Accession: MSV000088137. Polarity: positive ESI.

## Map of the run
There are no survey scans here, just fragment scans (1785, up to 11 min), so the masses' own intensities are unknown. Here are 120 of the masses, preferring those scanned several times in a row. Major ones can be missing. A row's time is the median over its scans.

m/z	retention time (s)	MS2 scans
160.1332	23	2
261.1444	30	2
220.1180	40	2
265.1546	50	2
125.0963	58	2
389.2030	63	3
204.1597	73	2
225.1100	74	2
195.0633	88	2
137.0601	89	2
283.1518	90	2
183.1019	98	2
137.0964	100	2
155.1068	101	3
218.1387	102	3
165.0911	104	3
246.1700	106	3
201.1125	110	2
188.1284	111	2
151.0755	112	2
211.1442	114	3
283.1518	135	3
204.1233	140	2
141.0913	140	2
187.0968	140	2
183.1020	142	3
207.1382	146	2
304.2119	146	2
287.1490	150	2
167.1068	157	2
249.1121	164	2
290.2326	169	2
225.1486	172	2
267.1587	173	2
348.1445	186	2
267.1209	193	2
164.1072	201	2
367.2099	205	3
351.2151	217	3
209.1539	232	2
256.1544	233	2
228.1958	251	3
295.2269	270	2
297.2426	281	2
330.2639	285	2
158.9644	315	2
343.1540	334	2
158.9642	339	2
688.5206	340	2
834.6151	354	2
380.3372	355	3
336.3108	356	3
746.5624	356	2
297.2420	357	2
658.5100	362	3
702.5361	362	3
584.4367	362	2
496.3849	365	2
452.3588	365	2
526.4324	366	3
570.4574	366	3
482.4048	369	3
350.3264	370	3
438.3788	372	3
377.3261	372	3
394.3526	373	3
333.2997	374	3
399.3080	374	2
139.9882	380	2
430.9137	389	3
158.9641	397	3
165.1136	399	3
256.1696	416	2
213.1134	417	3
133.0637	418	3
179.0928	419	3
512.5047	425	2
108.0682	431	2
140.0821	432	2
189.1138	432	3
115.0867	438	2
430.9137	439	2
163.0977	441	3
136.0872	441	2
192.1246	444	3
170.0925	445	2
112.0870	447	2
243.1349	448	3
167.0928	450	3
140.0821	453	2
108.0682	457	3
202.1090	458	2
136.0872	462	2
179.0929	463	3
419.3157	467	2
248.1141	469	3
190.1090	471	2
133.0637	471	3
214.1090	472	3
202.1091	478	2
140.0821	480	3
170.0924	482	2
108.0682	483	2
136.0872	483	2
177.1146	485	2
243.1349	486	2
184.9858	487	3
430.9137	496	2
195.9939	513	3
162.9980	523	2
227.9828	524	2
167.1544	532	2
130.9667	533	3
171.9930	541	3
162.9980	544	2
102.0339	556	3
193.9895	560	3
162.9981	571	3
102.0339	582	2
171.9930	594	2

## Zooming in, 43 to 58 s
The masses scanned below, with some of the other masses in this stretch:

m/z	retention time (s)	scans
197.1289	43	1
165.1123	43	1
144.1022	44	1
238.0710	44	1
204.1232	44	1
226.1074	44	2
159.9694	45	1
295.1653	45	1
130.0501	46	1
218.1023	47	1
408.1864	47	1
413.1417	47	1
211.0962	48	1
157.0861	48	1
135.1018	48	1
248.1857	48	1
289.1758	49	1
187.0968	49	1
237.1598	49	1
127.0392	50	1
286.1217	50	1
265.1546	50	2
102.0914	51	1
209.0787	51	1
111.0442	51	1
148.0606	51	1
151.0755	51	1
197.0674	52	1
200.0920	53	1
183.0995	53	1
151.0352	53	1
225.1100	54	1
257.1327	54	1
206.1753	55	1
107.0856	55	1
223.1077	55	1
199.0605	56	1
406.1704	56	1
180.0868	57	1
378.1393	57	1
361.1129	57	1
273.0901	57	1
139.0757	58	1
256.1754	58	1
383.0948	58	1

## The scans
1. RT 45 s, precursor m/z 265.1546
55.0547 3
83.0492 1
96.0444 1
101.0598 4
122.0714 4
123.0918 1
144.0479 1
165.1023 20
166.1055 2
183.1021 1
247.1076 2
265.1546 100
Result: The ion is C14H21N2O3+.
Assigned peaks: m/z 55.0547 C4H7+; m/z 83.0492 C5H7O+ loss of C9H14N2O2; m/z 96.0444 C5H6NO+ loss of C9H15NO2; m/z 101.0598 C5H9O2+ loss of C9H12N2O; m/z 123.0918 C7H11N2+ loss of C7H10O3; m/z 165.1023 C9H13N2O+ loss of C5H8O2; m/z 183.1021 C10H15O3+ loss of C4H6N2; m/z 265.1546 C14H21N2O3+ precursor

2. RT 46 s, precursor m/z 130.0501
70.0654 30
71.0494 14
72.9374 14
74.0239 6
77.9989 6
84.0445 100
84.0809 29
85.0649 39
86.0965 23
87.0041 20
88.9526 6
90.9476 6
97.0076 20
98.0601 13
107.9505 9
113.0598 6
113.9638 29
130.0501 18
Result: Best ion formula, uncertain: C5H8NO3+. May be an in-source fragment.

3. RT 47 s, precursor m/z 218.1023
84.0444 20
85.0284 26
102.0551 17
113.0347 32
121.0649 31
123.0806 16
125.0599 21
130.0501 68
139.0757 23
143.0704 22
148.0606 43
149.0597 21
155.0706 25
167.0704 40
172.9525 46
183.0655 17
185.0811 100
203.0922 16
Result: The ion is C9H16NO5+. Class: Carboxylic acids and derivatives.
Assigned peaks: m/z 84.0444 C4H6NO+ loss of C5H10O4; m/z 85.0284 C4H5O2+ loss of C5H11NO3; m/z 102.0551 C4H8NO2+ loss of C5H8O3; m/z 121.0649 C8H9O+; m/z 123.0806 C8H11O+ loss of CH5NO4; m/z 125.0599 C7H9O2+ loss of C2H7NO3; m/z 130.0501 C5H8NO3+ loss of C4H8O2; m/z 139.0757 C8H11O2+ loss of CH5NO3; m/z 143.0704 C7H11O3+ loss of C2H5NO2; m/z 148.0606 C5H10NO4+ loss of C4H6O; m/z 155.0706 C8H11O3+ loss of CH5NO2; m/z 183.0655 C9H11O4+ loss of H2O + NH3

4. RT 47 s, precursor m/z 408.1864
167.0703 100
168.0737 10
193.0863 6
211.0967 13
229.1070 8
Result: Tentatively COc1cc(CC(O)CO)cc(OC)c1OC1OC(CO)C(O)C(O)C1O or a related isomer (C17H26O10, [M+NH4]+).
Assigned peaks: m/z 167.0703 C9H11O3+; m/z 193.0863 C11H13O3+; m/z 211.0967 C11H15O4+ loss of C6H15NO6; m/z 229.1070 C11H17O5+ loss of C6H13NO5

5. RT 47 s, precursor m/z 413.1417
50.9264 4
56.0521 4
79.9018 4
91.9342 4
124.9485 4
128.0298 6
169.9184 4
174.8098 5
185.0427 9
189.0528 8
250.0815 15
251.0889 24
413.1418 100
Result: Comes out with scan 4, and together they fit one molecule, C17H26O10, as [M+NH4]+ there and [M+Na]+ here. That would make the ion C17H26NaO10+.
Structure candidates for C17H26O10 [M+Na]+, most likely first: COc1cc(CC(O)CO)cc(OC)c1OC1OC(CO)C(O)C(O)C1O, p=0.46; something else, p=0.54
Assigned peaks: m/z 185.0427 C6H10NaO5+; m/z 189.0528 C9H10NaO3+; m/z 250.0815 C11H15NaO5+•; m/z 251.0889 C11H16NaO5+ loss of C6H10O5; m/z 413.1418 C17H26NaO10+ precursor

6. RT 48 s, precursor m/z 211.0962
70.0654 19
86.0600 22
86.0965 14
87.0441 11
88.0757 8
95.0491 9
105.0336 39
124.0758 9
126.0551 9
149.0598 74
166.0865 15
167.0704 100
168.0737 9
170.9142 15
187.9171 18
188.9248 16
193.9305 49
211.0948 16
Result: Fragments with one fitting formula: 95.0491 C6H7O+, 88.0757 C4H10NO+, 87.0441 C4H7O2+, 86.0600 C4H8NO+, 70.0654 C4H8N+. Commonly read as 70.0654 (proline immonium), though other structures fit. No formula scored well. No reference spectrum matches.

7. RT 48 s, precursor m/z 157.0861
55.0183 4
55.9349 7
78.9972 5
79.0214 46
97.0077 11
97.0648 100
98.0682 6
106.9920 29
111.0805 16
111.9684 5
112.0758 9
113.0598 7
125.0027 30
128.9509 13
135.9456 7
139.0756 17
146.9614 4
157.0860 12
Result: C8H13O3+; most likely C8H12O3 as [M+H]+. No structure assigned.
Assigned peaks: m/z 55.0183 C3H3O+ loss of C5H10O2; m/z 97.0648 C6H9O+ loss of C2H4O2; m/z 111.0805 C7H11O+ loss of CH2O2; m/z 113.0598 C6H9O2+ loss of C2H4O; m/z 139.0756 C8H11O2+ loss of H2O; m/z 157.0860 C8H13O3+ precursor

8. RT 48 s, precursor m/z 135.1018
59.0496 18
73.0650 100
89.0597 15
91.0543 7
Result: [M+H]+ of C6H14O3, probably 2-(2-Ethoxyethoxy)ethanol, CCOCCOCCO.
Structure candidates for C6H14O3 [M+H]+, most likely first: 2-(2-Ethoxyethoxy)ethanol, CCOCCOCCO, p=0.80; something else, p=0.20
Assigned peaks: m/z 59.0496 C3H7O+ loss of C3H8O2; m/z 73.0650 C4H9O+ (piece *CCOCC); m/z 89.0597 C4H9O2+ loss of C2H6O

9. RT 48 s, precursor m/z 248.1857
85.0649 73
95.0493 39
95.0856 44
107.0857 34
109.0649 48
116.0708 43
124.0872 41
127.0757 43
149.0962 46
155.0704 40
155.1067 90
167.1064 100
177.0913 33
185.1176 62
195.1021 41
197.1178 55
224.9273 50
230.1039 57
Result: Best ion formula, uncertain: C12H26NO4+.
Assigned peaks: m/z 85.0649 C5H9O+ loss of C7H17NO3; m/z 95.0493 C6H7O+; m/z 95.0856 C7H11+; m/z 107.0857 C8H11+; m/z 109.0649 C7H9O+; m/z 127.0757 C7H11O2+; m/z 149.0962 C10H13O+; m/z 155.1067 C9H15O2+; m/z 167.1064 C10H15O2+; m/z 185.1176 C10H17O3+

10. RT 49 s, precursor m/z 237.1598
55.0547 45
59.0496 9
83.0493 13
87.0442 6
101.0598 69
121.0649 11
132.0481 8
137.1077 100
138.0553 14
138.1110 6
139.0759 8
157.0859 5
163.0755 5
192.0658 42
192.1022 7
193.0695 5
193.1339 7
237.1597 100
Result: Best ion formula, uncertain: C13H21N2O2+.
Assigned peaks: m/z 55.0547 C4H7+ loss of C9H14N2O2; m/z 59.0496 C3H7O+ loss of C10H14N2O; m/z 83.0493 C5H7O+ loss of C8H14N2O; m/z 87.0442 C4H7O2+ loss of C9H14N2; m/z 101.0598 C5H9O2+ loss of C8H12N2; m/z 121.0649 C8H9O+ loss of C5H12N2O; m/z 137.1077 C8H13N2+ loss of C5H8O2; m/z 138.0553 C7H8NO2+ loss of C6H13N; m/z 139.0759 C8H11O2+ loss of C5H10N2; m/z 163.0755 C10H11O2+ loss of C3H10N2; m/z 192.1022 C11H14NO2+ loss of C2H7N; m/z 193.1339 C11H17N2O+ loss of C2H4O; m/z 237.1597 C13H21N2O2+ precursor

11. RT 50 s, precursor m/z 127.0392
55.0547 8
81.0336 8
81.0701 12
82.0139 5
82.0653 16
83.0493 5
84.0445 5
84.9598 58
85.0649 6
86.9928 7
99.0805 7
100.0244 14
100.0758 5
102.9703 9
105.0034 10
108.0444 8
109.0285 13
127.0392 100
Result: Best ion formula, uncertain: C6H7O3+. This scan alone may not settle the call.

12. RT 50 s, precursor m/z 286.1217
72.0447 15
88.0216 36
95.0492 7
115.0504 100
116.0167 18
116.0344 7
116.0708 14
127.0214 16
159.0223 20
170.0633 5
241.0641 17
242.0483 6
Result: Best ion formula, uncertain: C12H20N3O3S+.
Assigned peaks: m/z 72.0447 C3H6NO+; m/z 88.0216 C3H6NS+ loss of C9H14N2O3; m/z 95.0492 C6H7O+ loss of C6H13N3O2S; m/z 115.0504 C4H7N2O2+ loss of C8H13NOS; m/z 116.0167 C4H6NOS+ loss of C8H14N2O2; m/z 116.0344 C4H6NO3+ loss of C8H14N2S; m/z 116.0708 C5H10NO2+ loss of C7H10N2OS; m/z 127.0214 C6H7OS+ loss of C6H13N3O2; m/z 159.0223 C5H7N2O2S+ loss of C7H13NO; m/z 170.0633 C8H12NOS+ loss of C4H8N2O2; m/z 241.0641 C10H13N2O3S+ loss of C2H7N

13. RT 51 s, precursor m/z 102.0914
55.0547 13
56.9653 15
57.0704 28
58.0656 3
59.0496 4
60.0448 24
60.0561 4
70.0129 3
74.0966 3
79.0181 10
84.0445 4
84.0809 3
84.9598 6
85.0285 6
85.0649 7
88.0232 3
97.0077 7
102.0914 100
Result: The ion is C5H12NO+.
Assigned peaks: m/z 55.0547 C4H7+ loss of CH5NO; m/z 57.0704 C4H9+ loss of CH3NO; m/z 58.0656 C3H8N+ loss of C2H4O; m/z 59.0496 C3H7O+ loss of C2H5N; m/z 60.0448 C2H6NO+ loss of C3H6; m/z 74.0966 C4H12N+ loss of CO; m/z 84.0809 C5H10N+ loss of H2O; m/z 85.0649 C5H9O+ loss of NH3; m/z 102.0914 C5H12NO+ precursor

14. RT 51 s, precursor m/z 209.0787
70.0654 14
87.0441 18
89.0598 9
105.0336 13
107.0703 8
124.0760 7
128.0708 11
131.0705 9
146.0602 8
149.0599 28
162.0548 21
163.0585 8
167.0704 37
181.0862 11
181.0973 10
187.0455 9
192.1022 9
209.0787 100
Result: Fragments with one fitting formula: 131.0705 C6H11O3+, 128.0708 C6H10NO2+, 107.0703 C4H11O3+, 89.0598 C4H9O2+, 87.0441 C4H7O2+, 70.0654 C4H8N+. Commonly read as 89.0598 (polyethylene glycol unit), 70.0654 (proline immonium), though other structures fit. No formula scored well. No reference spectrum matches.

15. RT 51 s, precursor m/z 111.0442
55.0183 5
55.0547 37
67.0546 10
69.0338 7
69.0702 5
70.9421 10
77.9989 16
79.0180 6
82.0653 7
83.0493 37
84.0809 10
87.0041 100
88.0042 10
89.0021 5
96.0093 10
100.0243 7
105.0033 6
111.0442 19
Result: Neutral losses: CO to 83.0493. Fragments with one fitting formula: 83.0493 C5H7O+, 79.0180 C5H3O+, 69.0338 C4H5O+, 67.0546 C5H7+, 55.0547 C4H7+, 55.0183 C3H3O+. No formula scored well. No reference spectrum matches.

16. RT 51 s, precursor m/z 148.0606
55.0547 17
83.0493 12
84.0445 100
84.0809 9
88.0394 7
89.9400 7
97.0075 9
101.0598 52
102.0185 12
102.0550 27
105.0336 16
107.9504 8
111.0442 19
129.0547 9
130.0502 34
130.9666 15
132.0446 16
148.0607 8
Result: [M+H]+ of C5H9NO4; best candidate, uncertain: glutamic acid, NC(CCC(=O)O)C(=O)O.
Structure candidates for C5H9NO4 [M+H]+, most likely first: glutamic acid, NC(CCC(=O)O)C(=O)O, p=0.64; something else, p=0.36
Assigned peaks: m/z 55.0547 C4H7+ loss of CH3NO4; m/z 84.0445 C4H6NO+ loss of CH2O2 + H2O; m/z 88.0394 C3H6NO2+ loss of C2H4O2; m/z 102.0185 C3H4NO3+ loss of C2H6O; m/z 102.0550 C4H8NO2+ loss of CH2O2; m/z 130.0502 C5H8NO3+ loss of H2O; m/z 148.0607 C5H10NO4+ precursor

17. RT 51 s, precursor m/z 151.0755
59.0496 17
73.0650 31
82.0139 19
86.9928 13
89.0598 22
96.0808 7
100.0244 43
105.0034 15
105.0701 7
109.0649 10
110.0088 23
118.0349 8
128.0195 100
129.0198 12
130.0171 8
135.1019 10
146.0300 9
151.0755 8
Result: C9H11O2+; most likely C9H10O2 as [M+H]+. No structure assigned. Some main peaks are unassigned, so the spectrum may be mixed.

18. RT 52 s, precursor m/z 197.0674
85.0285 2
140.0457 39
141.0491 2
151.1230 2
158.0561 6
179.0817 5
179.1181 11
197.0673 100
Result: C7H9N4O3+; most likely C7H8N4O3 as [M+H]+. No structure assigned.
Structure candidates for C7H8N4O3 [M+H]+, most likely first: 1,7-dimethyluric acid, Cn1c(=O)[nH]c2[nH]c(=O)n(C)c2c1=O, p=0.21; 1,9-dimethyluric acid, Cn1c(=O)[nH]c2c([nH]c(=O)n2C)c1=O, p=0.04; 1,3-dimethyluric acid, Cn1c(=O)c2[nH]c(=O)[nH]c2n(C)c1=O, p=0.04; something else, p=0.71
Assigned peaks: m/z 85.0285 C4H5O2+ loss of C3H4N4O; m/z 140.0457 C5H6N3O2+ loss of C2H3NO; m/z 158.0561 C5H8N3O3+ loss of C2HN; m/z 197.0673 C7H9N4O3+ precursor

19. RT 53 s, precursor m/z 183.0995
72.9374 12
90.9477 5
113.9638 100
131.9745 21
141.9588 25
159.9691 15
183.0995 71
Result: Likely inorganic or metal-containing ion.

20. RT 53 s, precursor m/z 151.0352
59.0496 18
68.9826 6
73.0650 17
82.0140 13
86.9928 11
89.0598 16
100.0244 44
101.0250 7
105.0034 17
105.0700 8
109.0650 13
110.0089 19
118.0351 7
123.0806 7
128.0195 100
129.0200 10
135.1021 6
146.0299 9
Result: Likely magnesium adduct ion: MgC5H7N2O2+.

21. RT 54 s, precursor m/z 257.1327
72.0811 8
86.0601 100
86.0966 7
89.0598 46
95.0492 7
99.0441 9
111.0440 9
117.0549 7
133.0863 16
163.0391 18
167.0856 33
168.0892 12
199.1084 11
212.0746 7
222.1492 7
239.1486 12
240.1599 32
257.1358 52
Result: Fragments with one fitting formula: 111.0440 C6H7O2+, 99.0441 C5H7O2+, 95.0492 C6H7O+, 89.0598 C4H9O2+, 86.0966 C5H12N+, 86.0601 C4H8NO+, 72.0811 C4H10N+. Commonly read as 89.0598 (polyethylene glycol unit), though other structures fit. No formula scored well. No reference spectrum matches.

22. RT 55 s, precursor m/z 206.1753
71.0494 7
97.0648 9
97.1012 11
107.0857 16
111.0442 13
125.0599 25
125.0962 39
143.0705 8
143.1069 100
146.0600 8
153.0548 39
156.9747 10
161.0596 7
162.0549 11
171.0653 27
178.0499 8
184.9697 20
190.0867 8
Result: C10H24NO3+; most likely C10H20O3 as [M+NH4]+. No structure assigned.
Assigned peaks: m/z 71.0494 C4H7O+; m/z 97.0648 C6H9O+; m/z 97.1012 C7H13+; m/z 107.0857 C8H11+; m/z 125.0962 C8H13O+; m/z 143.1069 C8H15O2+

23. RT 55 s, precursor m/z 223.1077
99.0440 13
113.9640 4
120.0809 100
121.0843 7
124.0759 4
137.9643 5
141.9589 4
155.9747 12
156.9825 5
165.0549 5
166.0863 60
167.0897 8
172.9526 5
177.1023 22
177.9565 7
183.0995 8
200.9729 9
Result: Likely Glycyl-phenylalanine, NCC(=O)NC(Cc1ccccc1)C(=O)O or a close isomer (C11H14N2O3, [M+H]+). Class: Carboxylic acids and derivatives.
Assigned peaks: m/z 99.0440 C5H7O2+ loss of C6H8N2O; m/z 120.0809 C8H10N+ loss of C3H5NO3; m/z 124.0759 C7H10NO+ loss of C4H5NO2; m/z 165.0549 C9H9O3+ loss of C2H6N2; m/z 166.0863 C9H12NO2+ loss of C2H3NO; m/z 177.1023 C10H13N2O+ loss of CH2O2

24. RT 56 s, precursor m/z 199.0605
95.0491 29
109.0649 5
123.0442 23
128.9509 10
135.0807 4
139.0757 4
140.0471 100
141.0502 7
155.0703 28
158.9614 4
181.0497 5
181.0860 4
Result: Formula C9H10O5, ion [M+H]+. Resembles Syringic acid (COc1cc(C(=O)O)cc(OC)c1O) but not peak for peak; possibly an isomer.
Assigned peaks: m/z 95.0491 C6H7O+ loss of C3H4O4; m/z 123.0442 C7H7O2+ loss of C2H4O3; m/z 140.0471 C7H8O3+•; m/z 155.0703 C8H11O3+ loss of CO2; m/z 181.0497 C9H9O4+ loss of H2O

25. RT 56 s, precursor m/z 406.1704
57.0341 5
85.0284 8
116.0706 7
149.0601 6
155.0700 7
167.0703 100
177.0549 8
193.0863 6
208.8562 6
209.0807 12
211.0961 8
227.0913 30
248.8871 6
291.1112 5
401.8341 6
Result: C17H28NO10+; most likely C17H24O10 as [M+NH4]+. No structure assigned.
Structure candidates for C17H24O10 [M+NH4]+, most likely first: COc1cc(CCC(=O)O)cc(OC)c1OC1OC(CO)C(O)C(O)C1O (in silico), p=0.16; COc1cc(CCC(=O)OC2OC(CO)C(O)C(O)C2O)cc(OC)c1O (in silico), p=0.03; something else, p=0.81
Assigned peaks: m/z 57.0341 C3H5O+; m/z 85.0284 C4H5O2+; m/z 149.0601 C9H9O2+; m/z 155.0700 C8H11O3+; m/z 167.0703 C9H11O3+; m/z 177.0549 C10H9O3+; m/z 193.0863 C11H13O3+; m/z 209.0807 C11H13O4+ loss of C6H15NO6; m/z 211.0961 C11H15O4+ loss of C6H13NO6; m/z 227.0913 C11H15O5+ loss of C6H13NO5

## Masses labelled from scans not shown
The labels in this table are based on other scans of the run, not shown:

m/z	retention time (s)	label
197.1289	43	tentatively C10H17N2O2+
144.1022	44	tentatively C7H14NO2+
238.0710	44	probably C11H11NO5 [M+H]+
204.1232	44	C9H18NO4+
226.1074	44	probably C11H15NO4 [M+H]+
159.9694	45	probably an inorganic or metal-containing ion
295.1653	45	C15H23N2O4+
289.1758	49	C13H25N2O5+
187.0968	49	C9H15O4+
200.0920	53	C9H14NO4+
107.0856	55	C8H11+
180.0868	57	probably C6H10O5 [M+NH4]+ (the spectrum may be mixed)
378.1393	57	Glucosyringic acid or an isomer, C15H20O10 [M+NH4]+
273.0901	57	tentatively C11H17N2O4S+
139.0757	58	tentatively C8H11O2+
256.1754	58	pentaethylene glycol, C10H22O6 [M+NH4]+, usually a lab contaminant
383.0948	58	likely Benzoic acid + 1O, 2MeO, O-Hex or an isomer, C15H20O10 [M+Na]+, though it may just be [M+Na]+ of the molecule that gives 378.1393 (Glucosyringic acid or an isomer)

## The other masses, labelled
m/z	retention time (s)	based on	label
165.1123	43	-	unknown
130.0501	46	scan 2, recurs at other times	tentatively C5H8NO3+ (perhaps background, or a peak's tail)
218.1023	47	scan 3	C9H16NO5+
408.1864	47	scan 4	tentatively COc1cc(CC(O)CO)cc(OC)c1OC1OC(CO)C(O)C(O)C1O or an isomer, C17H26O10 [M+NH4]+
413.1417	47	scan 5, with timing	probably [M+Na]+ of the molecule that gives 408.1864 (tentatively COc1cc(CC(O)CO)cc(OC)c1OC1OC(CO)C(O)C(O)C1O or an isomer)
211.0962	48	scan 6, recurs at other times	unknown (perhaps background, or a peak's tail)
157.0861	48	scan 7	probably C8H12O3 [M+H]+
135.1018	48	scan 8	likely 2-(2-Ethoxyethoxy)ethanol, C6H14O3 [M+H]+, usually a lab contaminant
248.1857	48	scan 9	tentatively C12H26NO4+
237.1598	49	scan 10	tentatively C13H21N2O2+
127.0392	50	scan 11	tentatively C6H7O3+
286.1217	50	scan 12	tentatively C12H20N3O3S+
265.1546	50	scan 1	C14H21N2O3+
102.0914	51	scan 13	C5H12NO+
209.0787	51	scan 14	unknown
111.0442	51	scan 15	unknown
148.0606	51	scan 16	tentatively glutamic acid, C5H9NO4 [M+H]+
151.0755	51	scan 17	probably C9H10O2 [M+H]+ (the spectrum may be mixed)
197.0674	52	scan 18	probably C7H8N4O3 [M+H]+
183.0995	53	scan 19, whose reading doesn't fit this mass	unknown
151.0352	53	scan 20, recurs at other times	probably a magnesium adduct ion (perhaps background, or a peak's tail)
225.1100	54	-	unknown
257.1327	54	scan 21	unknown
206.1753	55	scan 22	probably C10H20O3 [M+NH4]+
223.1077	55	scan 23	likely Glycyl-phenylalanine or an isomer, C11H14N2O3 [M+H]+
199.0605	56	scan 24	tentatively Syringic acid or an isomer, C9H10O5 [M+H]+
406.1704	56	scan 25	probably C17H24O10 [M+NH4]+
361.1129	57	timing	probably [M+H]+ of the molecule that gives 378.1393 (Glucosyringic acid or an isomer)

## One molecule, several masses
- At 47 s, 2 masses probably come from one molecule, tentatively COc1cc(CC(O)CO)cc(OC)c1OC1OC(CO)C(O)C(O)C1O or an isomer (C17H26O10): 408.1864 [M+NH4]+ and 413.1417 [M+Na]+.
- At 57 s, 2 masses probably come from one molecule, Glucosyringic acid or an isomer (C15H20O10): 378.1393 [M+NH4]+ and 361.1129 [M+H]+.